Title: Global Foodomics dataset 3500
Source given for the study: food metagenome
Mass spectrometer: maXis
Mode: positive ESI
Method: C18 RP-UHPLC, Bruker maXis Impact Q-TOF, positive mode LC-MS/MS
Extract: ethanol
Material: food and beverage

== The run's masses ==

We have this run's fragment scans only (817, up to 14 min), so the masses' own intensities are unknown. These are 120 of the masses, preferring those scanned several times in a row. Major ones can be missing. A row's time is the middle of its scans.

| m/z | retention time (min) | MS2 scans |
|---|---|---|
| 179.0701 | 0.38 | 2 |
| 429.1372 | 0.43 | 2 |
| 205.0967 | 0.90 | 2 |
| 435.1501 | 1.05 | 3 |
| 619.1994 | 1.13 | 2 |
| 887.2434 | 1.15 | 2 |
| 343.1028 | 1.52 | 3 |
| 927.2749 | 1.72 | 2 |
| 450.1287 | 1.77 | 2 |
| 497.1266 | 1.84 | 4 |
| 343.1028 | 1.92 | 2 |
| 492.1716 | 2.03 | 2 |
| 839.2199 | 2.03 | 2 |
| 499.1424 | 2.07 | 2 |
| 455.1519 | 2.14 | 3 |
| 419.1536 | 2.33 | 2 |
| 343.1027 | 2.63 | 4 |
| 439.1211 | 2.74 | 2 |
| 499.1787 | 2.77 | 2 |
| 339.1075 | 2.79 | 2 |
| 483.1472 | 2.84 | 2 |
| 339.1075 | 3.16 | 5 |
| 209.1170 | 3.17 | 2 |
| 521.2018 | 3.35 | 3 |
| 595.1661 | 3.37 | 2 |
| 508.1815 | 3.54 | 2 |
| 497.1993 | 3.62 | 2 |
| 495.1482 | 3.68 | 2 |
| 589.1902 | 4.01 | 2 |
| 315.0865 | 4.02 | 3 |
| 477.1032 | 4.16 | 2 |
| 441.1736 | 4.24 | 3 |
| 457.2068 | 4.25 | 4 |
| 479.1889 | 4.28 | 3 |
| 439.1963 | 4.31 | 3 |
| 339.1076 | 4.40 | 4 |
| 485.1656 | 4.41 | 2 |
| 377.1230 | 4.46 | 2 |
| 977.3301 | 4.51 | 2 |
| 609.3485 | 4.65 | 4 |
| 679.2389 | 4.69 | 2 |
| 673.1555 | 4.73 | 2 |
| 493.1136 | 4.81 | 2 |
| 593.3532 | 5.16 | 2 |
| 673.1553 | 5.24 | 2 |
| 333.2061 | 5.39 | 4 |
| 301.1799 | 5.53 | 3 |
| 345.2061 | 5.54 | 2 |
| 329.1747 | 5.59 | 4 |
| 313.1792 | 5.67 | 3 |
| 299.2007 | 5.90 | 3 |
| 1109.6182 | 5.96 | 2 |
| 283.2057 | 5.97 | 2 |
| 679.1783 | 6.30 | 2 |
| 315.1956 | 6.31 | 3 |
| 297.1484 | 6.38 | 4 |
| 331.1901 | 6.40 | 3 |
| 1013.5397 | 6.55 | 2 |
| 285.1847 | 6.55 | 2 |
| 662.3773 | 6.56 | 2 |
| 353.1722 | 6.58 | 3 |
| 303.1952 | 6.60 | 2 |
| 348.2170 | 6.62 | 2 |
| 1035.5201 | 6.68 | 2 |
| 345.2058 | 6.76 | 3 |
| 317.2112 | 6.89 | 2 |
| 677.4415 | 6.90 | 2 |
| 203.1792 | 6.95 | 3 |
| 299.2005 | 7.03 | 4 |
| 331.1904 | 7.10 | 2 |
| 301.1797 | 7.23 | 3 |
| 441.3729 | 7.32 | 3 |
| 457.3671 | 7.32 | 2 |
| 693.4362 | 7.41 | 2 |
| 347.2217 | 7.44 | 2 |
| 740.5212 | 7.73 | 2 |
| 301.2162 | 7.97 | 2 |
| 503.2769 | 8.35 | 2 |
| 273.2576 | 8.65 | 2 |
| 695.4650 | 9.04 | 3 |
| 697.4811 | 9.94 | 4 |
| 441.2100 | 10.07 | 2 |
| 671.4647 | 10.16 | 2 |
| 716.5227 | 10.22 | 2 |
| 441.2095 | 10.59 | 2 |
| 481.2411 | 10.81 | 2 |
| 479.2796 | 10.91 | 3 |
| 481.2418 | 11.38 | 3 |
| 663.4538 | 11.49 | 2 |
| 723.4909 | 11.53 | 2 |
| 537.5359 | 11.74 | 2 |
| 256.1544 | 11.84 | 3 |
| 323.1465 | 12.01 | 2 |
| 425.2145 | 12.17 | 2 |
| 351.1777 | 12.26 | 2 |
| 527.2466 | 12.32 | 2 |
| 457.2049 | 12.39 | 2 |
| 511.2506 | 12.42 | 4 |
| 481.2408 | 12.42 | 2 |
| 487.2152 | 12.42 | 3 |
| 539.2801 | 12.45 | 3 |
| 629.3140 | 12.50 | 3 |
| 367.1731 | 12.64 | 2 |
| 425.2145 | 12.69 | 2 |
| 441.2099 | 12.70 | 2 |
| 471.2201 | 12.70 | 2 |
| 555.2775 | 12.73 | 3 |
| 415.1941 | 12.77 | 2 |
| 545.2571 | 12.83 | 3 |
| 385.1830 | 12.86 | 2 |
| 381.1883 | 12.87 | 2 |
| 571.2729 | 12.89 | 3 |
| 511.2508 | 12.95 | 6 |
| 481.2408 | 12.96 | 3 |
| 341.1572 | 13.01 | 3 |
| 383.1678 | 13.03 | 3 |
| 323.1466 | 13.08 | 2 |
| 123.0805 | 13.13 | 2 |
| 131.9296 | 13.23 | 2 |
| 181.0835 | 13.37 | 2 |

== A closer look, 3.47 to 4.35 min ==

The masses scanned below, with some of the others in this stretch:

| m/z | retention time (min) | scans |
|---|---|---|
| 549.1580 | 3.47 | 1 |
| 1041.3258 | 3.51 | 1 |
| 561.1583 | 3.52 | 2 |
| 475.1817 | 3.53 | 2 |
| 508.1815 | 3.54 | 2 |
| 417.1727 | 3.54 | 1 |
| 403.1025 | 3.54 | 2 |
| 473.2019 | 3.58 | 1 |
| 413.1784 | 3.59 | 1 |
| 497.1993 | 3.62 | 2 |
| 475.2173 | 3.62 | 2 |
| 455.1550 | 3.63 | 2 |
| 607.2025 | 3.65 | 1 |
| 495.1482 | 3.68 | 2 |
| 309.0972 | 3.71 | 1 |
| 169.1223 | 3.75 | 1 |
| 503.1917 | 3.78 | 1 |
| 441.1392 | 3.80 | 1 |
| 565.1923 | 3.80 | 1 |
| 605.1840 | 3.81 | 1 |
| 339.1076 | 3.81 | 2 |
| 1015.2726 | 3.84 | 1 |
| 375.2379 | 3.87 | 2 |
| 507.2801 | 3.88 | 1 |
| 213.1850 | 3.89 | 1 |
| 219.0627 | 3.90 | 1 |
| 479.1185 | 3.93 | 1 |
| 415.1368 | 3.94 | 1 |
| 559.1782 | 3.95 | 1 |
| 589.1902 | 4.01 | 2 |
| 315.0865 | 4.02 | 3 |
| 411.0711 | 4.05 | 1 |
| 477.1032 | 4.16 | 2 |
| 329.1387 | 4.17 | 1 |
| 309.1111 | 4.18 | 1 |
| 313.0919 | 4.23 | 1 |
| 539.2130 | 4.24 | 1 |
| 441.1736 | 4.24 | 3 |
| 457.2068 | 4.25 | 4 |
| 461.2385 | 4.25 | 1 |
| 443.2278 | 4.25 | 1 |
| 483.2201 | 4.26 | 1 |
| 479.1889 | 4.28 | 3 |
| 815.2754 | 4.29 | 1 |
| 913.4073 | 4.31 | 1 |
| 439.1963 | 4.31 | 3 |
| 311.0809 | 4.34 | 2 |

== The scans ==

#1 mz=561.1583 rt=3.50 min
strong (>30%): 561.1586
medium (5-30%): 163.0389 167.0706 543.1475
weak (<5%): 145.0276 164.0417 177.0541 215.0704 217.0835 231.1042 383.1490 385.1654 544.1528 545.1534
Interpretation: Best ion formula, uncertain: C25H30NaO13+.
Peak assignments: 561.1586: C25H30NaO13+ precursor | 543.1475: C25H28NaO12+ loss of H2O | 385.1654: C22H25O6+ loss of C3H5NaO7 | 383.1490: C22H23O6+ loss of C3H7NaO7 | 217.0835: C11H14NaO3+ | 215.0704: C13H11O3+ | 177.0541: C10H9O3+ | 167.0706: C9H11O3+ | 163.0389: C9H7O3+ | 145.0276: C9H5O2+

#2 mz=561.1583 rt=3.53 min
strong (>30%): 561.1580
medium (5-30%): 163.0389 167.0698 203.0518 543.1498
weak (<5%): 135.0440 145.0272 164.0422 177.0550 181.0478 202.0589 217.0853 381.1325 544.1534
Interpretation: Best ion formula, uncertain: C25H30NaO13+.
Peak assignments: 561.1580: C25H30NaO13+ precursor | 381.1325: C22H21O6+ | 217.0853: C13H13O3+ | 203.0518: C6H12NaO6+ | 202.0589: C10H11NaO3+• | 181.0478: C7H10NaO4+ | 177.0550: C10H9O3+ | 167.0698: C9H11O3+ | 163.0389: C9H7O3+ | 135.0440: C8H7O2+

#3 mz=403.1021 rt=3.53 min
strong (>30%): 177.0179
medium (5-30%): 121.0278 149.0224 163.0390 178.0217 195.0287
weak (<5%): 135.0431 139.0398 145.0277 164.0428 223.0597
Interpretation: Likely formula C20H18O9 ([M+H]+, ion C20H19O9+).
Peak assignments: 223.0597: C11H11O5+ loss of C9H8O4 | 195.0287: C9H7O5+ | 177.0179: C9H5O4+ | 163.0390: C9H7O3+ | 149.0224: C8H5O3+ | 145.0277: C9H5O2+ | 135.0431: C8H7O2+ | 121.0278: C7H5O2+

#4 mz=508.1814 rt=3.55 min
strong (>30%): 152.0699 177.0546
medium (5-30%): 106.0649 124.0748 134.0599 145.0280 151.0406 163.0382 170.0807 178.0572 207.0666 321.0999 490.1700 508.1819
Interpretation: Likely formula C24H29NO11 ([M+H]+, ion C24H30NO11+).
Peak assignments: 508.1819: C24H30NO11+ precursor | 490.1700: C24H28NO10+ loss of H2O | 207.0666: C14H9NO+• | 177.0546: C10H9O3+ | 170.0807: C8H12NO3+ | 163.0382: C9H7O3+ | 152.0699: C8H10NO2+ | 145.0280: C9H5O2+ | 134.0599: C8H8NO+ | 124.0748: C7H10NO+ | 106.0649: C7H8N+
Possible structures for C24H29NO11 [M+H]+ (probability): COc1cc(C=CC(=O)OCC2OC(OCc3cnc(C)c(O)c3CO)C(O)C(O)C2O)ccc1O (in silico) (17%) | other (83%)

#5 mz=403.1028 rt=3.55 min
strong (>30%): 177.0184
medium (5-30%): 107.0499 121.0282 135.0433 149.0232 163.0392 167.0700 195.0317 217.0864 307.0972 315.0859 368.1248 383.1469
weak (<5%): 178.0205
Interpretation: Likely formula C20H18O9 ([M+H]+, ion C20H19O9+).
Peak assignments: 315.0859: C17H15O6+ loss of C3H4O3 | 307.0972: C19H15O4+ loss of CH4O5 | 217.0864: C13H13O3+ loss of C7H6O6 | 177.0184: C9H5O4+ | 167.0700: C9H11O3+ | 163.0392: C9H7O3+ | 149.0232: C8H5O3+ | 135.0433: C8H7O2+ | 121.0282: C7H5O2+ | 107.0499: C7H7O+

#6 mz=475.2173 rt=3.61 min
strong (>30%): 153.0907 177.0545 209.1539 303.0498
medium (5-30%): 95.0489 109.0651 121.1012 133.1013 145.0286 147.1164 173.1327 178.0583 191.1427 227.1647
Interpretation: Likely formula C22H34O11 ([M+H]+, ion C22H35O11+). This scan alone may not settle the call.
Peak assignments: 227.1647: C13H23O3+ | 209.1539: C13H21O2+ | 191.1427: C13H19O+ | 177.0545: C10H9O3+ | 173.1327: C13H17+ | 153.0907: C9H13O2+ | 147.1164: C11H15+ | 145.0286: C9H5O2+ | 133.1013: C10H13+ | 121.1012: C9H13+ | 109.0651: C7H9O+ | 95.0489: C6H7O+

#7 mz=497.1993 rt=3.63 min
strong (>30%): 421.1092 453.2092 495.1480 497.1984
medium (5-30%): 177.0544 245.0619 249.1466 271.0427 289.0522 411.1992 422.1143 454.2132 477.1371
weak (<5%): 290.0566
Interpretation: Appears at about the same time as scan 6, and together they fit one molecule, C22H34O11, as [M+H]+ there and [M+Na]+ here. The ion is then C22H34NaO11+.

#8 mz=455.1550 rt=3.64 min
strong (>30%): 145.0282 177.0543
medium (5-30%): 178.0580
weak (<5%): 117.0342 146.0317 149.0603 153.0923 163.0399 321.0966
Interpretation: Likely formula C21H26O11 ([M+H]+, ion C21H27O11+).
Peak assignments: 177.0543: C10H9O3+ | 145.0282: C9H5O2+
Possible structures for C21H26O11 [M+H]+ (probability): COc1cc(C=CC(=O)OCC2OC(OC3COC(=O)C3C)C(O)C(O)C2O)ccc1O (in silico) (14%) | COC(=O)CCC(CC(O)C(=O)OC)(OC(=O)C=Cc1ccc(O)c(OC)c1)C(=O)OC (3%) | other (83%)

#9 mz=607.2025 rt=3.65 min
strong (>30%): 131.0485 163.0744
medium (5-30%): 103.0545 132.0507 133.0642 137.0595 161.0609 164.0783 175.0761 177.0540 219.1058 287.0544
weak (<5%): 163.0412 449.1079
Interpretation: Composition C29H35O14+; not identified further.
Peak assignments: 449.1079: C21H21O11+ loss of C8H14O3 | 287.0544: C15H11O6+ | 177.0540: C10H9O3+ | 175.0761: C11H11O2+ | 163.0744: C10H11O2+ | 137.0595: C8H9O2+ | 133.0642: C9H9O+ | 131.0485: C9H7O+ | 103.0545: C8H7+

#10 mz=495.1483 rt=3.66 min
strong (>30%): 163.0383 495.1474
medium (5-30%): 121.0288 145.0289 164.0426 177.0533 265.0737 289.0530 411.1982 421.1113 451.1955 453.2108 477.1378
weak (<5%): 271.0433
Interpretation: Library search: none. Ranked ion formulas (unconfirmed): C22H24N4NaO8+, score 0.14. Mass differences fit H2O to 477.1378.

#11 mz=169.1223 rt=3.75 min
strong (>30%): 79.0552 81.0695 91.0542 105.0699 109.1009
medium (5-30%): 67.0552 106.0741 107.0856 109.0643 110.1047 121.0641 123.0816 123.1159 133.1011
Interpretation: Likely formula C10H16O2 ([M+H]+, ion C10H17O2+).
Peak assignments: 133.1011: C10H13+ loss of 2 H2O | 123.1159: C9H15+ loss of CH2O2 | 121.0641: C8H9O+ | 109.1009: C8H13+ loss of C2H4O2 | 109.0643: C7H9O+ loss of C3H8O | 107.0856: C8H11+ loss of C2H6O2 | 105.0699: C8H9+ | 91.0542: C7H7+ | 81.0695: C6H9+ loss of C4H8O2
Possible structures for C10H16O2 [M+H]+ (probability): jasmolactone, CC=CCCC1CCCC(=O)O1 (22%) | 8-Methyloctahydrocoumarin, CC1CCCC2CCC(=O)OC12 (6%) | Jasmine lactone, CCC=CCC1CCCC(=O)O1 (5%) | other (67%)

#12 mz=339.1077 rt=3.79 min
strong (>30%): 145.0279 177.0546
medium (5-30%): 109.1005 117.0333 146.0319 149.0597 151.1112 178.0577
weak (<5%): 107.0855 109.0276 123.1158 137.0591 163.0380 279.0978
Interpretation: [M+H-H2O]+ of C16H20O9; a weak lead is HY-N2723, COc1cc(C=CC(=O)OCC2OC(O)C(O)C(O)C2O)ccc1O or something close to it.
Peak assignments: 177.0546: C10H9O3+ loss of C6H10O5 | 151.1112: C10H15O+ loss of C6H4O7 | 149.0597: C9H9O2+ loss of C7H10O6 | 145.0279: C9H5O2+ loss of C7H14O6 | 117.0333: C8H5O+ | 109.1005: C8H13+
Possible structures for C16H20O9 [M+H-H2O]+ (probability): HY-N2723, COc1cc(C=CC(=O)OCC2OC(O)C(O)C(O)C2O)ccc1O (10%) | Feruloyl Hexoside, COc1cc(C=CC(=O)OC2OC(CO)C(O)C(O)C2O)ccc1O (10%) | other (80%)

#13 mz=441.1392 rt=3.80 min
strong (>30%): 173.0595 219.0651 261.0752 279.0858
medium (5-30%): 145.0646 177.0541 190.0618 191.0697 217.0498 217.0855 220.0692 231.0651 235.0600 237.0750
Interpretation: Composition C20H25O11+; not identified further.
Peak assignments: 279.0858: C14H15O6+ loss of C6H10O5 | 261.0752: C14H13O5+ loss of C6H12O6 | 237.0750: C12H13O5+ | 235.0600: C12H11O5+ | 231.0651: C13H11O4+ | 219.0651: C12H11O4+ | 217.0855: C13H13O3+ | 217.0498: C12H9O4+ | 191.0697: C11H11O3+ | 190.0618: C11H10O3+• | 177.0541: C10H9O3+ | 173.0595: C11H9O2+ | 145.0646: C10H9O+

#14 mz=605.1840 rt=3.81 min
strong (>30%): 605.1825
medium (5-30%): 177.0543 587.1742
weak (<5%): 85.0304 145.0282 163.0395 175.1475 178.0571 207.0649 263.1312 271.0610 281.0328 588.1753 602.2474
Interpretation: Composition C27H34NaO14+; not identified further.
Peak assignments: 605.1825: C27H34NaO14+ precursor | 587.1742: C27H32NaO13+ loss of H2O | 207.0649: C11H11O4+ | 177.0543: C10H9O3+ | 175.1475: C13H19+ | 163.0395: C9H7O3+ | 145.0282: C9H5O2+

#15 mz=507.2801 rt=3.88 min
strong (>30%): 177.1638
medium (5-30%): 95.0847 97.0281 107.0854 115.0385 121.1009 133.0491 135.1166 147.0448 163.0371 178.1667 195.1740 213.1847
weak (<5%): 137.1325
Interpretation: Composition C24H43O11+; not identified further.
Peak assignments: 213.1847: C13H25O2+ | 195.1740: C13H23O+ | 177.1638: C13H21+ | 147.0448: C9H7O2+ | 137.1325: C10H17+ | 135.1166: C10H15+ | 133.0491: C5H9O4+ | 121.1009: C9H13+ | 115.0385: C5H7O3+ | 107.0854: C8H11+ | 97.0281: C5H5O2+ | 95.0847: C7H11+

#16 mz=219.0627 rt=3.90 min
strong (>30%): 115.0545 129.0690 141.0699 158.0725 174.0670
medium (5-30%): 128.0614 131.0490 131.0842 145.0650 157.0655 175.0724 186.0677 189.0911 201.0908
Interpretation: Composition C10H12NaO4+; not identified further. Another ion of the same compound would help confirm this. Some main peaks are unassigned, so the spectrum may be mixed.

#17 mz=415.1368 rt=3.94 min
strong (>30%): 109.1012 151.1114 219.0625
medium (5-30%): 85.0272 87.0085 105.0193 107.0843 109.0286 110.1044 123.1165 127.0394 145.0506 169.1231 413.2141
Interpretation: Best ion formula, uncertain: C20H24NaO8+.
Peak assignments: 219.0625: C10H12NaO4+ loss of C10H12O4 | 151.1114: C10H15O+ | 127.0394: C6H7O3+ | 123.1165: C9H15+ | 109.1012: C8H13+ | 109.0286: C6H5O2+ | 87.0085: C3H3O3+

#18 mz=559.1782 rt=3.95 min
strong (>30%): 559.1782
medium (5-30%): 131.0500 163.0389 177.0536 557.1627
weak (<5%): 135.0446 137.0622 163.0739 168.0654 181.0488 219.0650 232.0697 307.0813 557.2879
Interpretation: Best ion formula, uncertain: C26H32NaO12+.
Peak assignments: 559.1782: C26H32NaO12+ precursor | 307.0813: C15H15O7+ | 232.0697: C11H13NaO4+• | 219.0650: C12H11O4+ | 181.0488: C9H9O4+ | 177.0536: C10H9O3+ | 163.0389: C9H7O3+ | 135.0446: C8H7O2+

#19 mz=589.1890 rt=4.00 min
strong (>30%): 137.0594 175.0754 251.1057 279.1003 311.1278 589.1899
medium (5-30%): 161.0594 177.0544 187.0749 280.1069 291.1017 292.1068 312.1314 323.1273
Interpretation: Best ion formula, uncertain: C29H33O13+.
Peak assignments: 589.1899: C29H33O13+ precursor | 323.1273: C20H19O4+ | 311.1278: C19H19O4+ | 291.1017: C19H15O3+ | 279.1003: C18H15O3+ | 251.1057: C17H15O2+ | 187.0749: C12H11O2+ | 177.0544: C10H9O3+ | 175.0754: C11H11O2+ | 161.0594: C10H9O2+ | 137.0594: C8H9O2+

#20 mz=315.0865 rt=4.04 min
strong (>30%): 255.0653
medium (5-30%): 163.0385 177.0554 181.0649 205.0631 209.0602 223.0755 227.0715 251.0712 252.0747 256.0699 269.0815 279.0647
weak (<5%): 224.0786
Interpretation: Likely formula C17H14O6 ([M+H]+, ion C17H15O6+).
Peak assignments: 279.0647: C17H11O4+ loss of 2 H2O | 269.0815: C16H13O4+ loss of CH2O2 | 255.0653: C15H11O4+ loss of C2H4O2 | 223.0755: C15H11O2+ loss of C2H4O4 | 209.0602: C14H9O2+ loss of C3H6O4 | 181.0649: C13H9O+ loss of C4H6O5 | 177.0554: C10H9O3+ loss of C7H6O3 | 163.0385: C9H7O3+ loss of C8H8O3
Possible structures for C17H14O6 [M+H]+ (probability): salvianolic acid F, O=C(O)C=Cc1ccc(O)c(O)c1C=Cc1ccc(O)c(O)c1 (11%) | O=C1CC2c3cc(O)c(O)cc3C(c3ccc(O)c(O)c3)C2O1 (9%) | O=C1OC(c2ccc(O)c(O)c2)CC1=Cc1ccc(O)c(O)c1 (4%) | other (76%)

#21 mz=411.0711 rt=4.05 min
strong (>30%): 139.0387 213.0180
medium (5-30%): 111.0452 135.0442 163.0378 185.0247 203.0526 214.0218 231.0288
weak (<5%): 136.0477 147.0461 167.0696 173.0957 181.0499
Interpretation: Best ion formula, uncertain: C21H15O9+.
Peak assignments: 231.0288: C12H7O5+ loss of C9H8O4 | 163.0378: C9H7O3+ | 139.0387: C7H7O3+ | 135.0442: C8H7O2+

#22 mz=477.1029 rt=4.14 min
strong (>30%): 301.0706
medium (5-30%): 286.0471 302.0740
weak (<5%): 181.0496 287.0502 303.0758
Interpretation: [M+H]+ of C22H20O12; a weak lead is Chrysoeriol glucuronide, COc1cc(-c2cc(=O)c3c(O)cc(OC4OC(C(=O)O)C(O)C(O)C4O)cc3o2)ccc1O or something close to it.
Peak assignments: 301.0706: C16H13O6+ loss of C6H8O6 | 286.0471: C15H10O6+•
Possible structures for C22H20O12 [M+H]+ (probability): Chrysoeriol glucuronide, COc1cc(-c2cc(=O)c3c(O)cc(OC4OC(C(=O)O)C(O)C(O)C4O)cc3o2)ccc1O (26%) | Diosmetin 7-glucuronide, COc1ccc(-c2cc(=O)c3c(O)cc(OC4OC(C(=O)O)C(O)C(O)C4O)cc3o2)cc1O (17%) | other (57%)

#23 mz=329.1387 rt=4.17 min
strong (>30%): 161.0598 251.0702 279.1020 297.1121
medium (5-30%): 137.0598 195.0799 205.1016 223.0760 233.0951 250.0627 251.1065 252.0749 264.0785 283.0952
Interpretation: Composition C19H21O5+; not identified further.
Peak assignments: 297.1121: C18H17O4+ loss of CH4O | 283.0952: C17H15O4+ loss of C2H6O | 279.1020: C18H15O3+ | 264.0785: C17H12O3+• | 251.1065: C17H15O2+ loss of C2H6O3 | 251.0702: C16H11O3+ | 250.0627: C16H10O3+• | 233.0951: C17H13O+ | 223.0760: C15H11O2+ loss of C4H10O3 | 205.1016: C16H13+ loss of C3H8O5 | 195.0799: C14H11O+ loss of C5H10O4 | 161.0598: C10H9O2+ loss of C9H12O3 | 137.0598: C8H9O2+ loss of C11H12O3

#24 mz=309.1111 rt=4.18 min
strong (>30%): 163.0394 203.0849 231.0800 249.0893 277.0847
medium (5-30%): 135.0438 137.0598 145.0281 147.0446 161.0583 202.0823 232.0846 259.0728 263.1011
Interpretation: Best ion formula, uncertain: C19H17O4+.
Peak assignments: 277.0847: C18H13O3+ loss of CH4O | 231.0800: C17H11O+ loss of C2H6O3 | 203.0849: C16H11+ loss of C3H6O4 | 163.0394: C9H7O3+ loss of C10H10O | 147.0446: C9H7O2+ loss of C10H10O2 | 145.0281: C9H5O2+ loss of C10H12O2 | 137.0598: C8H9O2+ loss of C11H8O2 | 135.0438: C8H7O2+ loss of C11H10O2
Possible structures for C19H18O5 [M+H-H2O]+ (probability): COc1cc(C2Oc3ccc(C=CC=O)cc3C2CO)ccc1O (13%) | other (87%)

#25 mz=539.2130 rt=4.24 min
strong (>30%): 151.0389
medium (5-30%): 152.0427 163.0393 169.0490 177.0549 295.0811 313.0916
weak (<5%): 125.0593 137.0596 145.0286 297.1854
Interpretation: Composition C26H35O12+; not identified further. Likely class: Tannins.
Peak assignments: 313.0916: C14H17O8+ | 295.0811: C14H15O7+ | 177.0549: C10H9O3+ | 169.0490: C8H9O4+ | 163.0393: C9H7O3+ | 151.0389: C8H7O3+

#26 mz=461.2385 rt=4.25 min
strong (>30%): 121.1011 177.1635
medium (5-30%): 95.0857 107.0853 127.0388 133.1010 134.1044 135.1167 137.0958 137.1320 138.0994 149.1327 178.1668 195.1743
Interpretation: Composition C22H37O10+; not identified further.
Peak assignments: 195.1743: C13H23O+ | 177.1635: C13H21+ | 149.1327: C11H17+ | 137.1320: C10H17+ | 137.0958: C9H13O+ | 135.1167: C10H15+ | 133.1010: C10H13+ | 127.0388: C6H7O3+ | 121.1011: C9H13+ | 107.0853: C8H11+ | 95.0857: C7H11+

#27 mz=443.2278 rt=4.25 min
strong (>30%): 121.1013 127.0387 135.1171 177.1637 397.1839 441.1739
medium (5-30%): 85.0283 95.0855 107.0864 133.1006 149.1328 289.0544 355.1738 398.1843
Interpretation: Composition C22H35O9+; not identified further. Another ion of the same compound would help confirm this.
Peak assignments: 397.1839: C20H29O8+ loss of C2H6O | 355.1738: C18H27O7+ loss of C4H8O2 | 289.0544: C11H13O9+ loss of C11H22 | 177.1637: C13H21+ | 149.1328: C11H17+ | 135.1171: C10H15+ | 133.1006: C10H13+ | 127.0387: C6H7O3+ | 121.1013: C9H13+ | 107.0864: C8H11+ | 95.0855: C7H11+ | 85.0283: C4H5O2+

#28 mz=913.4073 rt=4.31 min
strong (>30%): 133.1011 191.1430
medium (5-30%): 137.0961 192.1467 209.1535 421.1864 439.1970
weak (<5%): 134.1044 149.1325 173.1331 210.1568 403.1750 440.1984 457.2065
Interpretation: Composition C44H65O20+; not identified further.
Peak assignments: 439.1970: C22H31O9+ | 421.1864: C22H29O8+ | 209.1535: C13H21O2+ | 191.1430: C13H19O+ | 149.1325: C11H17+ | 137.0961: C9H13O+ | 133.1011: C10H13+
Possible structures for C22H32O10 [2M+H]+ (probability): CC1=CC(=O)CC(C)(C)C1C=CC(C)OC1OC(COC(=O)CC(=O)O)C(O)C(O)C1O (in silico) (19%) | other (81%)

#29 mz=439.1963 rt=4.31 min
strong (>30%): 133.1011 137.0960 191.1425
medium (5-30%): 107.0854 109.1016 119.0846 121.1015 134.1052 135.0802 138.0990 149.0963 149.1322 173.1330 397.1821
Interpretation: Composition C22H31O9+; not identified further.
Peak assignments: 191.1425: C13H19O+ | 173.1330: C13H17+ | 149.1322: C11H17+ | 149.0963: C10H13O+ | 137.0960: C9H13O+ | 135.0802: C9H11O+ | 133.1011: C10H13+ | 121.1015: C9H13+ | 119.0846: C9H11+ | 109.1016: C8H13+ | 107.0854: C8H11+

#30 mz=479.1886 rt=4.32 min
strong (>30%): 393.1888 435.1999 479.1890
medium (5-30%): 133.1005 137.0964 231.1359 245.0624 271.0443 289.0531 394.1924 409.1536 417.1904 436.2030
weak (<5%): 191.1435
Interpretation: Likely formula C22H32O10 ([M+Na]+, ion C22H32NaO10+).
Peak assignments: 479.1890: C22H32NaO10+ precursor | 435.1999: C21H32NaO8+ loss of CO2 | 393.1888: C19H30NaO7+ loss of C3H2O3 | 289.0531: C9H14NaO9+ loss of C13H18O | 271.0443: C11H11O8+ | 245.0624: C8H14NaO7+ | 231.1359: C13H20NaO2+ | 191.1435: C13H19O+ | 137.0964: C9H13O+ | 133.1005: C10H13+
Possible structures for C22H32O10 [M+Na]+ (probability): CC1=CC(=O)CC(C)(C)C1C=CC(C)OC1OC(COC(=O)CC(=O)O)C(O)C(O)C1O (in silico) (19%) | other (81%)

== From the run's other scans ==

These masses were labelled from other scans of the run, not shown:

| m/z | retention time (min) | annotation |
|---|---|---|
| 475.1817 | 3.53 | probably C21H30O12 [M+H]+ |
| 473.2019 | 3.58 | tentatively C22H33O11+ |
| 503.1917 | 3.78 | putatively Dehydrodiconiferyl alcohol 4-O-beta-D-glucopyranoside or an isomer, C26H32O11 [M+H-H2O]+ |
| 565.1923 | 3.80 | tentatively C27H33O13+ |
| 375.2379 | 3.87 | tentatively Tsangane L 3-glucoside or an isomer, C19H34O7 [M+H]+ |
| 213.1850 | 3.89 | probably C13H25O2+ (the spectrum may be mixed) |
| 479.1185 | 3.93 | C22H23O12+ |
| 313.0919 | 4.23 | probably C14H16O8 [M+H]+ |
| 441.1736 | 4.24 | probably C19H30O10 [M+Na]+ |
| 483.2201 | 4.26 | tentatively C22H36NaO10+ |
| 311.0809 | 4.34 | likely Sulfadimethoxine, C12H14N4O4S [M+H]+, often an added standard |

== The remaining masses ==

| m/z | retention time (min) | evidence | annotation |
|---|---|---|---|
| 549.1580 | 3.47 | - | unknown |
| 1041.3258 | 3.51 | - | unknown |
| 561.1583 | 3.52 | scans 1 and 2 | tentatively C25H30NaO13+ |
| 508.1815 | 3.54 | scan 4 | probably C24H29NO11 [M+H]+ |
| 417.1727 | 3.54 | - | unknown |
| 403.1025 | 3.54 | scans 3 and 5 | probably C20H18O9 [M+H]+ |
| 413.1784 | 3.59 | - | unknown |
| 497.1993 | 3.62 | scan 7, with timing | probably [M+Na]+ of the molecule that gives 475.2173 (C22H34O11) |
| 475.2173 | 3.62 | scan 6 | probably C22H34O11 [M+H]+ |
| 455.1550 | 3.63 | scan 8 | probably C21H26O11 [M+H]+ |
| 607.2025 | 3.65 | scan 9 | C29H35O14+ |
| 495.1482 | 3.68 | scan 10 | unknown |
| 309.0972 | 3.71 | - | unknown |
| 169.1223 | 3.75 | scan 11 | probably C10H16O2 [M+H]+ |
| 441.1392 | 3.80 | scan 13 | C20H25O11+ |
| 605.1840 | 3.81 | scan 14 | C27H34NaO14+ |
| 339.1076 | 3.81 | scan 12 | tentatively HY-N2723 or an isomer, C16H20O9 [M+H-H2O]+ |
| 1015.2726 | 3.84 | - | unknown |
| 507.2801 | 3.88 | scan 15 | C24H43O11+ |
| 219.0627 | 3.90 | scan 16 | probably C10H12NaO4+ (the spectrum may be mixed) |
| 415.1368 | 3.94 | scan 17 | tentatively C20H24NaO8+ |
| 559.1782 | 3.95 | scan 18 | tentatively C26H32NaO12+ |
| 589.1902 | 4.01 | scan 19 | tentatively C29H33O13+ |
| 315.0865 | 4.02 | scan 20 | probably C17H14O6 [M+H]+ |
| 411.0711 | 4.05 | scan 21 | tentatively C21H15O9+ |
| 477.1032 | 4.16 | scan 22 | tentatively Chrysoeriol glucuronide or an isomer, C22H20O12 [M+H]+ |
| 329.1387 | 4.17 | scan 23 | C19H21O5+ |
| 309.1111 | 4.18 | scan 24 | tentatively C19H17O4+ |
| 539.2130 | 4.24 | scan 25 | C26H35O12+ |
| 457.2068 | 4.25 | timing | probably [M+H]+ of the molecule that gives 479.1889 (C22H32O10) |
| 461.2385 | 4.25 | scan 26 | C22H37O10+ |
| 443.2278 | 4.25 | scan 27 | probably C22H35O9+ |
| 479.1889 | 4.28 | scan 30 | probably C22H32O10 [M+Na]+ |
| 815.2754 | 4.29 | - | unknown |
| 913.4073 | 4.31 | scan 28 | C44H65O20+ |
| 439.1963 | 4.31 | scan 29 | C22H31O9+ |

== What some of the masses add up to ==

- At 3.62 min, 2 masses probably come from one molecule, C22H34O11: 475.2173 [M+H]+ and 497.1993 [M+Na]+.
- At 4.28 min, 2 masses probably come from one molecule, C22H32O10: 479.1889 [M+Na]+ and 457.2068 [M+H]+.